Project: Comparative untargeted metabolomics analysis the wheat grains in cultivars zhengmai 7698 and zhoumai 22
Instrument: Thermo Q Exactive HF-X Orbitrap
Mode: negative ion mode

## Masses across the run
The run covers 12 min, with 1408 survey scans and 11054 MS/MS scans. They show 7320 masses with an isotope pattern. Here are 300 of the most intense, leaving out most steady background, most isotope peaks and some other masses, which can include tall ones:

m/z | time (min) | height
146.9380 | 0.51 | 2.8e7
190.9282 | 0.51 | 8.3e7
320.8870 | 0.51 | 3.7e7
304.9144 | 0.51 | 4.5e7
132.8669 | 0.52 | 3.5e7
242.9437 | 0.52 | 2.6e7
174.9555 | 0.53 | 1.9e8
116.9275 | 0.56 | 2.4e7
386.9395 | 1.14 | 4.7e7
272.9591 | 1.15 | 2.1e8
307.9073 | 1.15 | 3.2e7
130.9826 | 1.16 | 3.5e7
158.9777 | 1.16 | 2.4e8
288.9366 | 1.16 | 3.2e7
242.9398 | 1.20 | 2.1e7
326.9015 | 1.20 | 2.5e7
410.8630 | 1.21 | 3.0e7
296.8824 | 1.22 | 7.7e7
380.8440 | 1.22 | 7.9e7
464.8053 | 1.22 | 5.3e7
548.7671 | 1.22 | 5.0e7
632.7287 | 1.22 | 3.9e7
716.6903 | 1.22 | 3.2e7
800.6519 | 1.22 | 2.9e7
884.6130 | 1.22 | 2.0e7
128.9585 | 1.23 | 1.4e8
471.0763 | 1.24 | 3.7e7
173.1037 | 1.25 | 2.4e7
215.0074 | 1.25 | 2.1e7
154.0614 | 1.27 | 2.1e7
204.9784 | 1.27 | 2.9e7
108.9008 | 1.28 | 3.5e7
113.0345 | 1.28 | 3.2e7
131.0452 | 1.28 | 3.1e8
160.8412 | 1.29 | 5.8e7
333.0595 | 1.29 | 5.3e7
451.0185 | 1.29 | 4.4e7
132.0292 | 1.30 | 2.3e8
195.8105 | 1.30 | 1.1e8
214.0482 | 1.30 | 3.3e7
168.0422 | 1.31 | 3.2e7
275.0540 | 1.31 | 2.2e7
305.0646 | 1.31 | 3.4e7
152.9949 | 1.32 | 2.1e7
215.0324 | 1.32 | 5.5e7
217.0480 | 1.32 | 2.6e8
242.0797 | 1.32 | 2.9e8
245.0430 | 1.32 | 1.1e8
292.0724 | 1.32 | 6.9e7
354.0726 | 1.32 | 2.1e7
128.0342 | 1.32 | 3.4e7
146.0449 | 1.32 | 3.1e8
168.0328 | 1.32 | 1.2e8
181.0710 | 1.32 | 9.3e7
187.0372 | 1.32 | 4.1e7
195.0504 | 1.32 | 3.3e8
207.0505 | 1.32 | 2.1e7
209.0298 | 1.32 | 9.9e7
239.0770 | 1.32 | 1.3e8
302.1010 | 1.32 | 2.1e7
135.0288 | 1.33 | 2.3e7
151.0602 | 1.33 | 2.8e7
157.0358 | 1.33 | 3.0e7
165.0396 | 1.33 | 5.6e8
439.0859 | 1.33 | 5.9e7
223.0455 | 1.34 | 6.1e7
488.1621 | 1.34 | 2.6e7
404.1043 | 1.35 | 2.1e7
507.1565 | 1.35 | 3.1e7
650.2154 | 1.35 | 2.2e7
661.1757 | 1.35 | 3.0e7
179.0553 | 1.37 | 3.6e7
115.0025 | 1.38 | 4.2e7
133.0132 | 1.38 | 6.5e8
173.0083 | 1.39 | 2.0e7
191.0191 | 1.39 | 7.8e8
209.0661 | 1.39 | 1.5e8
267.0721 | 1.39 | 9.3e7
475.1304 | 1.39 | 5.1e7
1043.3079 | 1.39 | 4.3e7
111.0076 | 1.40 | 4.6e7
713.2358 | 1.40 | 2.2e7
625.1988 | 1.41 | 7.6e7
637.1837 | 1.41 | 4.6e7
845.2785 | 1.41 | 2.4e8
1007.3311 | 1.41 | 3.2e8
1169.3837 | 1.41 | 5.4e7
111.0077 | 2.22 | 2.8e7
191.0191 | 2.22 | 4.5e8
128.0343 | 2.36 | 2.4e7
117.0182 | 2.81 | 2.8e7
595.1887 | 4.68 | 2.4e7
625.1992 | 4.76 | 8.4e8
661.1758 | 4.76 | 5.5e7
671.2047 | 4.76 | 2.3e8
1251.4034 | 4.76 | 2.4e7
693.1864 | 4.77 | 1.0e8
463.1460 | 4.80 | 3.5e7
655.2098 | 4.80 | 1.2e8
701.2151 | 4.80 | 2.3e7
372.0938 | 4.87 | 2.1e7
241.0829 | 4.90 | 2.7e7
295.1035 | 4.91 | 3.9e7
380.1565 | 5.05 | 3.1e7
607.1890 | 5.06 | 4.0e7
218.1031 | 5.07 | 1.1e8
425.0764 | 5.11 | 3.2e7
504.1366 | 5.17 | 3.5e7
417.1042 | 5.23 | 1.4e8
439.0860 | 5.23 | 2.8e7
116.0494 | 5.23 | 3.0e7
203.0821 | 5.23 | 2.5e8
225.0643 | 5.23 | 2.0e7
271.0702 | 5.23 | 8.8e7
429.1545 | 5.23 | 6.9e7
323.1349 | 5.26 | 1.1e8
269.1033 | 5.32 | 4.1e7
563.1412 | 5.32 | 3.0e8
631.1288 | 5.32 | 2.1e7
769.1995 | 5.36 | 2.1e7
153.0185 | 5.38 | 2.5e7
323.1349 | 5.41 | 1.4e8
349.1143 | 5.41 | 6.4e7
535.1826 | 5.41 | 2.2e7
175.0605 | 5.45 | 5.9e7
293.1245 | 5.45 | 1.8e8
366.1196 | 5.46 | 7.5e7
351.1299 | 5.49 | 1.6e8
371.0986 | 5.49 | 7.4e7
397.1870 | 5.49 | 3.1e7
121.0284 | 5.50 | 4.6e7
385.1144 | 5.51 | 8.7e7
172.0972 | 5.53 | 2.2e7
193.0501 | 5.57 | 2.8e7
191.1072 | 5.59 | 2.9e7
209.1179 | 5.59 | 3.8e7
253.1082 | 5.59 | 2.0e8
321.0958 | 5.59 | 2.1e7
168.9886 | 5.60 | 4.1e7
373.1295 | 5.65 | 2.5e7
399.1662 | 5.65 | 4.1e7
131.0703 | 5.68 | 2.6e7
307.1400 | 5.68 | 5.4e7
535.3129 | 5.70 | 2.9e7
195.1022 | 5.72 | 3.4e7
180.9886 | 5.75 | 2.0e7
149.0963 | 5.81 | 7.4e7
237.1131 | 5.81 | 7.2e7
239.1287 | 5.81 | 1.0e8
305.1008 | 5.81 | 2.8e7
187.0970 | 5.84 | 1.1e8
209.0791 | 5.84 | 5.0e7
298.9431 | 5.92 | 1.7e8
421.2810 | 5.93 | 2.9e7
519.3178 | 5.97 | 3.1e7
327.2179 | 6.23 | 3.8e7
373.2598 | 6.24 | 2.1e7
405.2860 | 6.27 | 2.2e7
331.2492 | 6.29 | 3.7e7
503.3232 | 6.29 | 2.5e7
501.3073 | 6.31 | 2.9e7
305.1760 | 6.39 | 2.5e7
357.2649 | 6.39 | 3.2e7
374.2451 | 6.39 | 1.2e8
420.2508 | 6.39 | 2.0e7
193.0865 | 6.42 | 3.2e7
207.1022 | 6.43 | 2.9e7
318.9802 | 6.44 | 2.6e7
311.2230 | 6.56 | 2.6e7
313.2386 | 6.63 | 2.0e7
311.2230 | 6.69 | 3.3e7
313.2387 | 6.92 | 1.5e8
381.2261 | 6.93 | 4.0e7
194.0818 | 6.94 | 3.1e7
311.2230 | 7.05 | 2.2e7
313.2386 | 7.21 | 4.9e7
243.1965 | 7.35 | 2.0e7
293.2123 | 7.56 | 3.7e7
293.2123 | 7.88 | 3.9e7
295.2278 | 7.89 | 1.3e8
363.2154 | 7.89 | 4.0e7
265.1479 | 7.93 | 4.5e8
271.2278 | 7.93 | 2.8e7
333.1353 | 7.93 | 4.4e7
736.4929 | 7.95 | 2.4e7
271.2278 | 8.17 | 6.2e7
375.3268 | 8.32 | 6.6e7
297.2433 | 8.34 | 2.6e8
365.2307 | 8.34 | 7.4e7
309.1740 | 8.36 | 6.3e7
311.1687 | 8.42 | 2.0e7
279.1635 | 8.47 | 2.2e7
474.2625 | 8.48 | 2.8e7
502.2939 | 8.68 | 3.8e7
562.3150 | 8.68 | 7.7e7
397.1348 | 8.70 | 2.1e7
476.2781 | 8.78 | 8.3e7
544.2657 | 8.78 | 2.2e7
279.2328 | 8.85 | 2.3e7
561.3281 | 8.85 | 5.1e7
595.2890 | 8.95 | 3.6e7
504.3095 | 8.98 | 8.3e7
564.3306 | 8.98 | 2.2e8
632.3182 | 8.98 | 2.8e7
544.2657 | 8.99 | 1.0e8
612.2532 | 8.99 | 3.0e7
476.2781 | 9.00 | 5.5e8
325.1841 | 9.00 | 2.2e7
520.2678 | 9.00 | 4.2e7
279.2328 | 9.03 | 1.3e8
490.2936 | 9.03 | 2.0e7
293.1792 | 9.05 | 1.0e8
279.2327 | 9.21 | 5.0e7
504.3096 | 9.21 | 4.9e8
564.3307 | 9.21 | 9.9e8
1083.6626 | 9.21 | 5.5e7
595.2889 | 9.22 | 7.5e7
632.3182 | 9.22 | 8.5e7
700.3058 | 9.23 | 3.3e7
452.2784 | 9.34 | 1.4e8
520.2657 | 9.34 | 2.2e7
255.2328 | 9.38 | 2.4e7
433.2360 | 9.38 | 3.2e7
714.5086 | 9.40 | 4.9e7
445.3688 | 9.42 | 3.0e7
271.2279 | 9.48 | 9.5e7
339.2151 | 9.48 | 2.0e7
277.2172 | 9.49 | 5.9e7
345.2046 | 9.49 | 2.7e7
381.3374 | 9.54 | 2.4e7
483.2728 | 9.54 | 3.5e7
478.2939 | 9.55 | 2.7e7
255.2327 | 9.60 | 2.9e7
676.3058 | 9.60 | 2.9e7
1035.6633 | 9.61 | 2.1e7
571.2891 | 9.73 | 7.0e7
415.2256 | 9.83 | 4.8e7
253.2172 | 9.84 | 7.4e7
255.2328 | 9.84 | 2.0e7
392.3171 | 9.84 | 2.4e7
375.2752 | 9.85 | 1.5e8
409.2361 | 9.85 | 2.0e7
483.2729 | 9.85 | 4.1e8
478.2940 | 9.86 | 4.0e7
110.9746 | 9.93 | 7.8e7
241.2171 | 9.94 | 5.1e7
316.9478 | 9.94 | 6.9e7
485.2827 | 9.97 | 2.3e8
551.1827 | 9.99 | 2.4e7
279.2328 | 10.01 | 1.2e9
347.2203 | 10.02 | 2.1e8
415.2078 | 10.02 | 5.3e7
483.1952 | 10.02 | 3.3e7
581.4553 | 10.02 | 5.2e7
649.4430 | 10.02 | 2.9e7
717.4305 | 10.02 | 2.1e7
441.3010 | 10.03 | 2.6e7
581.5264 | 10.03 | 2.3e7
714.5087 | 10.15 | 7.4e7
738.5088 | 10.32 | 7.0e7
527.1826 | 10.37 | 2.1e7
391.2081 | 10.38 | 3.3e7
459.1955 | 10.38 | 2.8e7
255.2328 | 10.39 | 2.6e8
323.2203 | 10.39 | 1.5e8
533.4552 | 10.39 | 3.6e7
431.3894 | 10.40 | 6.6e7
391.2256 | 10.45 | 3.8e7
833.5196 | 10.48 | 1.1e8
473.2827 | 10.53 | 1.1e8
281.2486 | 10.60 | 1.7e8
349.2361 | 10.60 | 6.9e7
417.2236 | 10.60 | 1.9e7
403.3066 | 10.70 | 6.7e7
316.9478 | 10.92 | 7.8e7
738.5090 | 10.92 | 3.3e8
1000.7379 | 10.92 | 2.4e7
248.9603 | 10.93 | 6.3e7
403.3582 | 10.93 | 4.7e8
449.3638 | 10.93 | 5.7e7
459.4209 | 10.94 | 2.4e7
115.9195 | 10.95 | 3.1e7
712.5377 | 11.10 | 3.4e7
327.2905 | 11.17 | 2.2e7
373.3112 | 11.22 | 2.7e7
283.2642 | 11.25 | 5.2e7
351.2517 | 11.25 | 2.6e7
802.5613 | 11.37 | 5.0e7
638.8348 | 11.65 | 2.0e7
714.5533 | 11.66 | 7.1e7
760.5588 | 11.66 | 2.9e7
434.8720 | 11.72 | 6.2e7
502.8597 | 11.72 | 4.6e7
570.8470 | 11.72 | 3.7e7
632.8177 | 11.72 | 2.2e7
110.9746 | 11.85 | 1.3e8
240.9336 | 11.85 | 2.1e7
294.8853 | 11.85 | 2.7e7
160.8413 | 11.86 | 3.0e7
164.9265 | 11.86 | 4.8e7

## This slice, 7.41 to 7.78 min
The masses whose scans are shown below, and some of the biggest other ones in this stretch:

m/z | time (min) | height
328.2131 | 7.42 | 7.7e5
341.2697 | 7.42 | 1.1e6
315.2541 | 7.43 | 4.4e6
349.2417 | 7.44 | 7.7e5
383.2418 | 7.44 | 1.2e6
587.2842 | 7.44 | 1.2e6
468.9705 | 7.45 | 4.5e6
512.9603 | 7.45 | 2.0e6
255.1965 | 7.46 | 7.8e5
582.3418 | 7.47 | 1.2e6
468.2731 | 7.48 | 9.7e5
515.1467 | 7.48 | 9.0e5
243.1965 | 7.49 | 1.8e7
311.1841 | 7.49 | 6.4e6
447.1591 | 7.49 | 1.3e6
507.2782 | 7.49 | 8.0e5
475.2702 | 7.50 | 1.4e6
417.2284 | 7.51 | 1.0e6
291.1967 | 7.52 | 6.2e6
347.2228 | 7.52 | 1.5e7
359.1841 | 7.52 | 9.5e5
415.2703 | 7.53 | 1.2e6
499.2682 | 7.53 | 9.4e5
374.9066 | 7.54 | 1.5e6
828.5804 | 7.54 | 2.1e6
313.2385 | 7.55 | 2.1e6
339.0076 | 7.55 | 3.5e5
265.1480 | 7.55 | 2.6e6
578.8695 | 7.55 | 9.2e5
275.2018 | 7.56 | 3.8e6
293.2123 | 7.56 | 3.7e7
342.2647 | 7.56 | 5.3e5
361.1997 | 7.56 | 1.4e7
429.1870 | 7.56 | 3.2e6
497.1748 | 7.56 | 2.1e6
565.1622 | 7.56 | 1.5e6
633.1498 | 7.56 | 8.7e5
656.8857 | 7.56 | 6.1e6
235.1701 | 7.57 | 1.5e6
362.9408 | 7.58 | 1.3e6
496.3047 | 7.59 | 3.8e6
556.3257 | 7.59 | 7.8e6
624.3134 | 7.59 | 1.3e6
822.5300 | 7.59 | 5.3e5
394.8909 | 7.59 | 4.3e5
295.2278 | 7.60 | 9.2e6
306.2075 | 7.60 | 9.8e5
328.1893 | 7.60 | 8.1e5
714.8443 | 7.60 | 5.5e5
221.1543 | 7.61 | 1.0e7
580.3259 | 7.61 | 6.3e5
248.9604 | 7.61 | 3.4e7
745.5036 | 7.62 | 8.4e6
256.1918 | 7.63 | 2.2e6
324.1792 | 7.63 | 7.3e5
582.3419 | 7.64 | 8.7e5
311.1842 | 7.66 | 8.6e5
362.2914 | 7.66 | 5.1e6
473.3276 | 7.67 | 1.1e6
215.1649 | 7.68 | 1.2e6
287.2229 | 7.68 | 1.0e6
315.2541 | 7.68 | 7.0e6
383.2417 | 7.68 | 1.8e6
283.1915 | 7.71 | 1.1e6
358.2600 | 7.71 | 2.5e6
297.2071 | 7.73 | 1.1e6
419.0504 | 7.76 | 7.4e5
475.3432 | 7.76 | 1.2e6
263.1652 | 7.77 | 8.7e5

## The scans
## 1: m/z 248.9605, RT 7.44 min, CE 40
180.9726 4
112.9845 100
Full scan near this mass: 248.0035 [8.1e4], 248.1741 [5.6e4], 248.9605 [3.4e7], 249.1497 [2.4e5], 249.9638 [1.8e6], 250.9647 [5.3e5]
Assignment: Probably not a sample metabolite as such: salt cluster ion, C4O4F6Na-. Confidence 0.97.

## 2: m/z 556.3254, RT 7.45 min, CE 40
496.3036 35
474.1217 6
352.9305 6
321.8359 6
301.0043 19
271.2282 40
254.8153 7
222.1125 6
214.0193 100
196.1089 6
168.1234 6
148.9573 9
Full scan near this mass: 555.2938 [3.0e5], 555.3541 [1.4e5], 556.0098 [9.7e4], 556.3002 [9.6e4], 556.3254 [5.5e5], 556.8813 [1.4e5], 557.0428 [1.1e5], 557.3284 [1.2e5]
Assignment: The ion is C25H51NO10P-. This scan alone may not settle the call.

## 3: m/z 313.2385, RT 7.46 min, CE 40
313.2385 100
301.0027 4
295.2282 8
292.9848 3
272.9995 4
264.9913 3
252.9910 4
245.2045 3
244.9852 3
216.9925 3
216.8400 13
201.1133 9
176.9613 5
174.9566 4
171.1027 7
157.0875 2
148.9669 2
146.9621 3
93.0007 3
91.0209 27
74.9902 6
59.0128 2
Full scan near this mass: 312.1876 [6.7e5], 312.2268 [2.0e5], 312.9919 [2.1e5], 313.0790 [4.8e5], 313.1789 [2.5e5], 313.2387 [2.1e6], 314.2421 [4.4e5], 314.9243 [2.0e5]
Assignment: Formula: undetermined. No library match.

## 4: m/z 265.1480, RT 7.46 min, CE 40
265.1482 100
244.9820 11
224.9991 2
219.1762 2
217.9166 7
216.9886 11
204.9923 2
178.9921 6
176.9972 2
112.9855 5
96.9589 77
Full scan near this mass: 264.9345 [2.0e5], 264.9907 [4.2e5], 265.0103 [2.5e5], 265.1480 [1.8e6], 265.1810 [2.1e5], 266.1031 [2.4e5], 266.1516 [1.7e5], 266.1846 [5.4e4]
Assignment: Ranked ion formulas (unconfirmed): C12H25O4S- 0.27. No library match.

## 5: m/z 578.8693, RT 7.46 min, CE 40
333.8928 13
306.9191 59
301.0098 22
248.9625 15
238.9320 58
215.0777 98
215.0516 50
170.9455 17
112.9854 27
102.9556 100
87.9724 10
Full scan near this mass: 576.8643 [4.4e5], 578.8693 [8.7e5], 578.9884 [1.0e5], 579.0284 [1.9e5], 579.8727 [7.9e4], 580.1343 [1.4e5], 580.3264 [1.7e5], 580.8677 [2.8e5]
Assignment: Likely inorganic or metal-containing ion. Confidence 0.80.

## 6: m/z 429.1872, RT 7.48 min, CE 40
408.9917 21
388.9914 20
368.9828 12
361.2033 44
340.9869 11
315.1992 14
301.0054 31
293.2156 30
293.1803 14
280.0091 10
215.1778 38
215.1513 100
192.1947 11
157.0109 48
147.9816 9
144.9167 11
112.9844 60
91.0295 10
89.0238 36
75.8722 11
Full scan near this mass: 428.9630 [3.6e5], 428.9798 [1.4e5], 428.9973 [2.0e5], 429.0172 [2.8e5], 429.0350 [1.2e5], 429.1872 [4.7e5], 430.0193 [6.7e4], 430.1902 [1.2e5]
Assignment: Formula: undetermined. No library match. The spectrum may be mixed.

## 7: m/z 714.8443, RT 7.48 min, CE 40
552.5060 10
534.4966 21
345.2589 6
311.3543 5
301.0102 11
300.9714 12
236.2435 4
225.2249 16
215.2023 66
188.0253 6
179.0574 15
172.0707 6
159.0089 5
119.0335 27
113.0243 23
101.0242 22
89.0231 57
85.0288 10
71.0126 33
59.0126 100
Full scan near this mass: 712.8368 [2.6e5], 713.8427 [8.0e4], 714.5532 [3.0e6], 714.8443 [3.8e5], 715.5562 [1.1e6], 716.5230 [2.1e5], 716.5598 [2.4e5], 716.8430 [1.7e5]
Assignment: Formula: undetermined. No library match. The spectrum may be mixed.

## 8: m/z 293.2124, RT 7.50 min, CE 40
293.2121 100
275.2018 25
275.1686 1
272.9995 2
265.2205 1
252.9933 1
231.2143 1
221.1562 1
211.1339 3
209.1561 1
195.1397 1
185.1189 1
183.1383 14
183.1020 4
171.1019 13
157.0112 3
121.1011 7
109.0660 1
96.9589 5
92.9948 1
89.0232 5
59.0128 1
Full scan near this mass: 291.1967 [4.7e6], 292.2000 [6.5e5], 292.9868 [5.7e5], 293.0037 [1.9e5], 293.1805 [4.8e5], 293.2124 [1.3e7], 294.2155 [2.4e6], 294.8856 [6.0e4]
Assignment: Formula: undetermined. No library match.

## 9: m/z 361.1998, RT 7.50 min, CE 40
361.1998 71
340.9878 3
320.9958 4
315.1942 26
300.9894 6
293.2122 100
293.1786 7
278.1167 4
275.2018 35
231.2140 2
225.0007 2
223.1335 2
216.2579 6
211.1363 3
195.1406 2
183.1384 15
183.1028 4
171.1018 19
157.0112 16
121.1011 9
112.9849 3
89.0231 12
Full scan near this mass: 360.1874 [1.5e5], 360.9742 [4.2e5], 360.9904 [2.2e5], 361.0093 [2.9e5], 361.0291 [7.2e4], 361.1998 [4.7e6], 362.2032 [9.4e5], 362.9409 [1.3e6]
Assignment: Formula: undetermined. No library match.

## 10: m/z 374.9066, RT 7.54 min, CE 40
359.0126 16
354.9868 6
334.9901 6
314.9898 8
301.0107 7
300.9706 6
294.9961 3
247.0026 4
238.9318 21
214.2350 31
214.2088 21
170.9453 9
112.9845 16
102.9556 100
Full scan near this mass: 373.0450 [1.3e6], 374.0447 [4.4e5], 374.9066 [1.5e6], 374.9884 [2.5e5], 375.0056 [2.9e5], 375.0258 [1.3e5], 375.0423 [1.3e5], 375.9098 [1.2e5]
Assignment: Probably not a sample metabolite as such: salt cluster ion, C5H5O10ClNa5-. This scan alone may not settle the call. Confidence 0.95.

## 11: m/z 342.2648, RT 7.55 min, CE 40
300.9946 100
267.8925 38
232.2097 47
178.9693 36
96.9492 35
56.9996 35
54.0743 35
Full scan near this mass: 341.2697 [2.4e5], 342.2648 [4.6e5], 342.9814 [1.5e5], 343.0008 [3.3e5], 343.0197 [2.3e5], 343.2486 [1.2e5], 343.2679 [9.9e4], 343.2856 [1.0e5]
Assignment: Tentative composition C19H36NO4-. Much of the strong signal is not assigned to this ion. The spectrum may be mixed.

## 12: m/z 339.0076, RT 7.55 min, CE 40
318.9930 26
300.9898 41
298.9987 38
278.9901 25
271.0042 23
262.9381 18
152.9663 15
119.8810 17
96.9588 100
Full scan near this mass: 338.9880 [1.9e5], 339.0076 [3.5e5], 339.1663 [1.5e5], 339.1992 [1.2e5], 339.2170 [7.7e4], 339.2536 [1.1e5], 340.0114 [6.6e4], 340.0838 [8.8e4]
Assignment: Ranked ion formulas (unconfirmed): C8H11N4O7S2- 0.09. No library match. The spectrum may be mixed.

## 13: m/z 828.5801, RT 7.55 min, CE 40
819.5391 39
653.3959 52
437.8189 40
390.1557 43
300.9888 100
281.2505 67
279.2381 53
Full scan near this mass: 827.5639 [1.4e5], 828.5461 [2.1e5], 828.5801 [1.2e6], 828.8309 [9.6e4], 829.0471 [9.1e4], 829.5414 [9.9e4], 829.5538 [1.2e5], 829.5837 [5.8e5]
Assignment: Tentative composition C45H83NO10P-. This scan alone may not settle the call.

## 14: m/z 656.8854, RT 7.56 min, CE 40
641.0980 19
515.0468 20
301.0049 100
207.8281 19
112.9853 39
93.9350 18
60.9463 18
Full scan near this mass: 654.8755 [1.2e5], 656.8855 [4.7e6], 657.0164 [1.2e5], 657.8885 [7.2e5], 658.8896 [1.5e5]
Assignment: Likely inorganic or metal-containing ion. This scan alone may not settle the call. Confidence 0.78.

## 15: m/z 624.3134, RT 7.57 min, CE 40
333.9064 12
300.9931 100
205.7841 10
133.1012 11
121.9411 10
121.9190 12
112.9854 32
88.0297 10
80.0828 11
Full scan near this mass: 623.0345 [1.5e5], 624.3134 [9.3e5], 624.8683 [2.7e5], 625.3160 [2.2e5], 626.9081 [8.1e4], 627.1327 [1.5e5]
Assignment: Tentative composition C26H52NNaO12P-. This ion alone may not settle the call. Confidence 0.67.
Annotated peaks: 300.9931 = C5H11NaO11P- | 133.1012 = C10H13- | 112.9854 = C2H2NaO4-

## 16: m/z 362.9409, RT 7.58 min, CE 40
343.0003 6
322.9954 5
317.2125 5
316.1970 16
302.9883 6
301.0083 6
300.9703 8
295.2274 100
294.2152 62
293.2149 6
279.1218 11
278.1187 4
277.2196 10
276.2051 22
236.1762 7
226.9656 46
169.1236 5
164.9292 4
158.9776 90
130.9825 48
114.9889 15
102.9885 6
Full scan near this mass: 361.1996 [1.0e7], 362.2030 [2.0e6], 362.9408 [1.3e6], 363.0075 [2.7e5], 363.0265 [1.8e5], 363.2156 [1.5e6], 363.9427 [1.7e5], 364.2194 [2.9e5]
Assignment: Likely inorganic or metal-containing ion. This scan alone may not settle the call. Confidence 0.78. The spectrum may be mixed.

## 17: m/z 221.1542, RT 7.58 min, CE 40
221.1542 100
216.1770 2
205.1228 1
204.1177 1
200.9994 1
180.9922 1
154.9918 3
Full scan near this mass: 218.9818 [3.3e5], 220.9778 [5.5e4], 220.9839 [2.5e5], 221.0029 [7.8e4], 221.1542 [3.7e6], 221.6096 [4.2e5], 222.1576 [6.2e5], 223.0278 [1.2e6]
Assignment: Tentative composition C14H21O2-. This scan alone may not settle the call.

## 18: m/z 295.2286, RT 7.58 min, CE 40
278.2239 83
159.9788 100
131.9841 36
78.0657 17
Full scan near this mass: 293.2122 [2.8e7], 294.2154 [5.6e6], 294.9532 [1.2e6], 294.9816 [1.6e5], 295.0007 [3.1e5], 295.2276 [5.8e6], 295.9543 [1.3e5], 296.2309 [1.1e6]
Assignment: Tentative composition C18H31O3-. This ion alone may not settle the call. Much of the strong signal is not assigned to this ion.

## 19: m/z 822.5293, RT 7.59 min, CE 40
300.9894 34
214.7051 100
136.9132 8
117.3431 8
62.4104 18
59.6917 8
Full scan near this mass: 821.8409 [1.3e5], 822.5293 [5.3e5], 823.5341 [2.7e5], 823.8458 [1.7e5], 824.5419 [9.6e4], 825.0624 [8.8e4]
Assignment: Tentative composition C43H78NNaO10P-. This ion alone may not settle the call. Much of the strong signal is not assigned to this ion.

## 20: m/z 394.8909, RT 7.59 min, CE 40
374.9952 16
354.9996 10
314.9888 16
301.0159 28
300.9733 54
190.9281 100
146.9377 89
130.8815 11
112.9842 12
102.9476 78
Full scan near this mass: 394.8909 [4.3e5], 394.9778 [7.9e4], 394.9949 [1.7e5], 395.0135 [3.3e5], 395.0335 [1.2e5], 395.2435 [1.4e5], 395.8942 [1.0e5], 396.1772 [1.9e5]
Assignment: Likely inorganic or metal-containing ion. Confidence 0.80. The spectrum may be mixed.

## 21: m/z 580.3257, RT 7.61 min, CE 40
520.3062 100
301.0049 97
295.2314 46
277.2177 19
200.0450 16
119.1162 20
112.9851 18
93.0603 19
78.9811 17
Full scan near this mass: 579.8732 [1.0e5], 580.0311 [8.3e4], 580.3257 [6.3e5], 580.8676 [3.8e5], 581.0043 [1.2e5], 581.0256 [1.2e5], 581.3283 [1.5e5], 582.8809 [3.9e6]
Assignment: The ion is C27H51NO10P-. This scan alone may not settle the call. The spectrum may be mixed.

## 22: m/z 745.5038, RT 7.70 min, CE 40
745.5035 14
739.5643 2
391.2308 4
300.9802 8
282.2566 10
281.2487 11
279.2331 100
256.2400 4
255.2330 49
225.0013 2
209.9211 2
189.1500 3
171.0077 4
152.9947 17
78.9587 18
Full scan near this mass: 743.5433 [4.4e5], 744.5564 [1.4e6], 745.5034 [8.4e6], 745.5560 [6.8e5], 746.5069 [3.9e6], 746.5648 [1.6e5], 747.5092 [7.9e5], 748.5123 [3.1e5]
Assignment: Tentative composition C40H74O10P-. The call may need more than this one scan.

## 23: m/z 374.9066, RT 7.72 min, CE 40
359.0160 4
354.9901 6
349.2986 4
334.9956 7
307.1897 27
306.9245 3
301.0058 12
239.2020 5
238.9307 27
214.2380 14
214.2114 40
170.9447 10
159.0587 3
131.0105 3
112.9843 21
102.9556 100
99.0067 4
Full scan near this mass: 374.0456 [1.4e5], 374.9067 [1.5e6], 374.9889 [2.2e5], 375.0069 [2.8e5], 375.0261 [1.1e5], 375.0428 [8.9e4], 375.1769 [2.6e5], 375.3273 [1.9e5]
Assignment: Probably not a sample metabolite as such: salt cluster ion, C5H5O10ClNa5-. This scan alone may not settle the call. Confidence 0.95.

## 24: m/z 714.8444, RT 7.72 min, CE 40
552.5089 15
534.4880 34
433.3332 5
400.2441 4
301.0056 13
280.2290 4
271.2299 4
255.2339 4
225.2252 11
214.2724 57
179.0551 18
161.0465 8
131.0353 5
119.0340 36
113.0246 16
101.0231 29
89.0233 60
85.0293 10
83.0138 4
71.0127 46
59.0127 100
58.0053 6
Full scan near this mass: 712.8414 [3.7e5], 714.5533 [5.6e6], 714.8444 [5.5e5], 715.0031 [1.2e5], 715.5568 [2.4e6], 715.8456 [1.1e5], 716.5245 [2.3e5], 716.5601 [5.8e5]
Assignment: Formula: undetermined. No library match. The spectrum may be mixed.

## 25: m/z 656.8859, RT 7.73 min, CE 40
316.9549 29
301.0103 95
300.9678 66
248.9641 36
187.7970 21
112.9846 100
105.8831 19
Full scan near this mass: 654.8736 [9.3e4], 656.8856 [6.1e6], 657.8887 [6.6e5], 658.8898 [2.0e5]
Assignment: Likely inorganic or metal-containing ion. Confidence 0.80.

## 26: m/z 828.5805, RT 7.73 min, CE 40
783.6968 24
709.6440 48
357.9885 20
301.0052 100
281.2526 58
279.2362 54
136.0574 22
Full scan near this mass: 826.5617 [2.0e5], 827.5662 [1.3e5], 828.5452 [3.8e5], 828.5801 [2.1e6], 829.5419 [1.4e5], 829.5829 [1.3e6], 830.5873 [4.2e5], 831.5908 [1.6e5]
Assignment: Tentative composition C45H83NO10P-. Much of the strong signal is not assigned to this ion.

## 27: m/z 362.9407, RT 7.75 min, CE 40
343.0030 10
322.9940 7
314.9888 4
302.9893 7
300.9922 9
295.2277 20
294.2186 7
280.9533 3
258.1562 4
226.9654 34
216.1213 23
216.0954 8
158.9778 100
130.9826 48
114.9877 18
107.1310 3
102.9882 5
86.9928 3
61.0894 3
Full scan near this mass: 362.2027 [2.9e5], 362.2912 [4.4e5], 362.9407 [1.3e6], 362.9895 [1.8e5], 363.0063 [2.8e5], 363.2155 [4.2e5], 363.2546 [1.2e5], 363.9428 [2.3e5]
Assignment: Likely inorganic or metal-containing ion. Confidence 0.80. The spectrum may be mixed.

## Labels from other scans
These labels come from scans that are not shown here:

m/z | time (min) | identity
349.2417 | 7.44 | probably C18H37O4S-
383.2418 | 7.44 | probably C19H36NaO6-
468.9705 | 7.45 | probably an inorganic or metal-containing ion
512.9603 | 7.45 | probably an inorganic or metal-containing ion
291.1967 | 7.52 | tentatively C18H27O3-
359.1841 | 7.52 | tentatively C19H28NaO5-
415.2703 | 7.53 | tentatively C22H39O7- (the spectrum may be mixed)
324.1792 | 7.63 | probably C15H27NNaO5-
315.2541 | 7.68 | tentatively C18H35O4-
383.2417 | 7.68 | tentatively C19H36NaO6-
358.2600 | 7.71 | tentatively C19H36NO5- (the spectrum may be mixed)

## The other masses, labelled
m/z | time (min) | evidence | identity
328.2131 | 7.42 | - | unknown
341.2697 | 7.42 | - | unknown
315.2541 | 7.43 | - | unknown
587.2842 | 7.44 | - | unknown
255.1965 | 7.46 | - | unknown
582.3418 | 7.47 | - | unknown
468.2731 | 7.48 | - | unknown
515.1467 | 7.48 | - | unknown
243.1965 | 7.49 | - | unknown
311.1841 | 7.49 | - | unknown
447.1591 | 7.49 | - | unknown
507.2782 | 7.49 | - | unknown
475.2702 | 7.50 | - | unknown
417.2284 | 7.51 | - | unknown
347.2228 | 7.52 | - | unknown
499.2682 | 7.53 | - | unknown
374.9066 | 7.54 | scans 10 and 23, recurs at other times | probably a salt cluster ion (perhaps background, or a peak's tail)
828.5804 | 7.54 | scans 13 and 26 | tentatively C45H83NO10P-
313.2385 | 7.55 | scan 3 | unknown
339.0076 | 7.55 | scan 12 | unknown
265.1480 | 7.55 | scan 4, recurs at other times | unknown (perhaps background, or a peak's tail)
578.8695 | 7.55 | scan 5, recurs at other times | probably an inorganic or metal-containing ion (perhaps background, or a peak's tail)
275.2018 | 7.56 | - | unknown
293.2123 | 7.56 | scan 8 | unknown
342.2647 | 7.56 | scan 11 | tentatively C19H36NO4- (the spectrum may be mixed)
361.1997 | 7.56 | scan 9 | unknown
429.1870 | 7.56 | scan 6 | unknown
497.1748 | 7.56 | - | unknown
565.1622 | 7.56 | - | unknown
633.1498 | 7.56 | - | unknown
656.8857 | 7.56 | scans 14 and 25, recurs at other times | probably an inorganic or metal-containing ion (perhaps background, or a peak's tail)
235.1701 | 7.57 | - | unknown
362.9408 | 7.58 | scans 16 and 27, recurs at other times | probably an inorganic or metal-containing ion (perhaps background, or a peak's tail)
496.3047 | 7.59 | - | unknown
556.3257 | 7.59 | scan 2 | probably C25H51NO10P-
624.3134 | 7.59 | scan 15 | tentatively C26H52NNaO12P-
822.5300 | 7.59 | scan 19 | tentatively C43H78NNaO10P- (the spectrum may be mixed)
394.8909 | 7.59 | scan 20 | probably an inorganic or metal-containing ion
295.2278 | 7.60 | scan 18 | tentatively C18H31O3- (the spectrum may be mixed)
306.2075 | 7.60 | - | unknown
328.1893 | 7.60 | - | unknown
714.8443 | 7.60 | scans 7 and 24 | unknown
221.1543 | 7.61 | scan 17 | tentatively C14H21O2-
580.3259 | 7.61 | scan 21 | probably C27H51NO10P- (the spectrum may be mixed)
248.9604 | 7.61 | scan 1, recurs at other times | probably a salt cluster ion (perhaps background, or a peak's tail)
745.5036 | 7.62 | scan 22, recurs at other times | tentatively C40H74O10P- (perhaps background, or a peak's tail)
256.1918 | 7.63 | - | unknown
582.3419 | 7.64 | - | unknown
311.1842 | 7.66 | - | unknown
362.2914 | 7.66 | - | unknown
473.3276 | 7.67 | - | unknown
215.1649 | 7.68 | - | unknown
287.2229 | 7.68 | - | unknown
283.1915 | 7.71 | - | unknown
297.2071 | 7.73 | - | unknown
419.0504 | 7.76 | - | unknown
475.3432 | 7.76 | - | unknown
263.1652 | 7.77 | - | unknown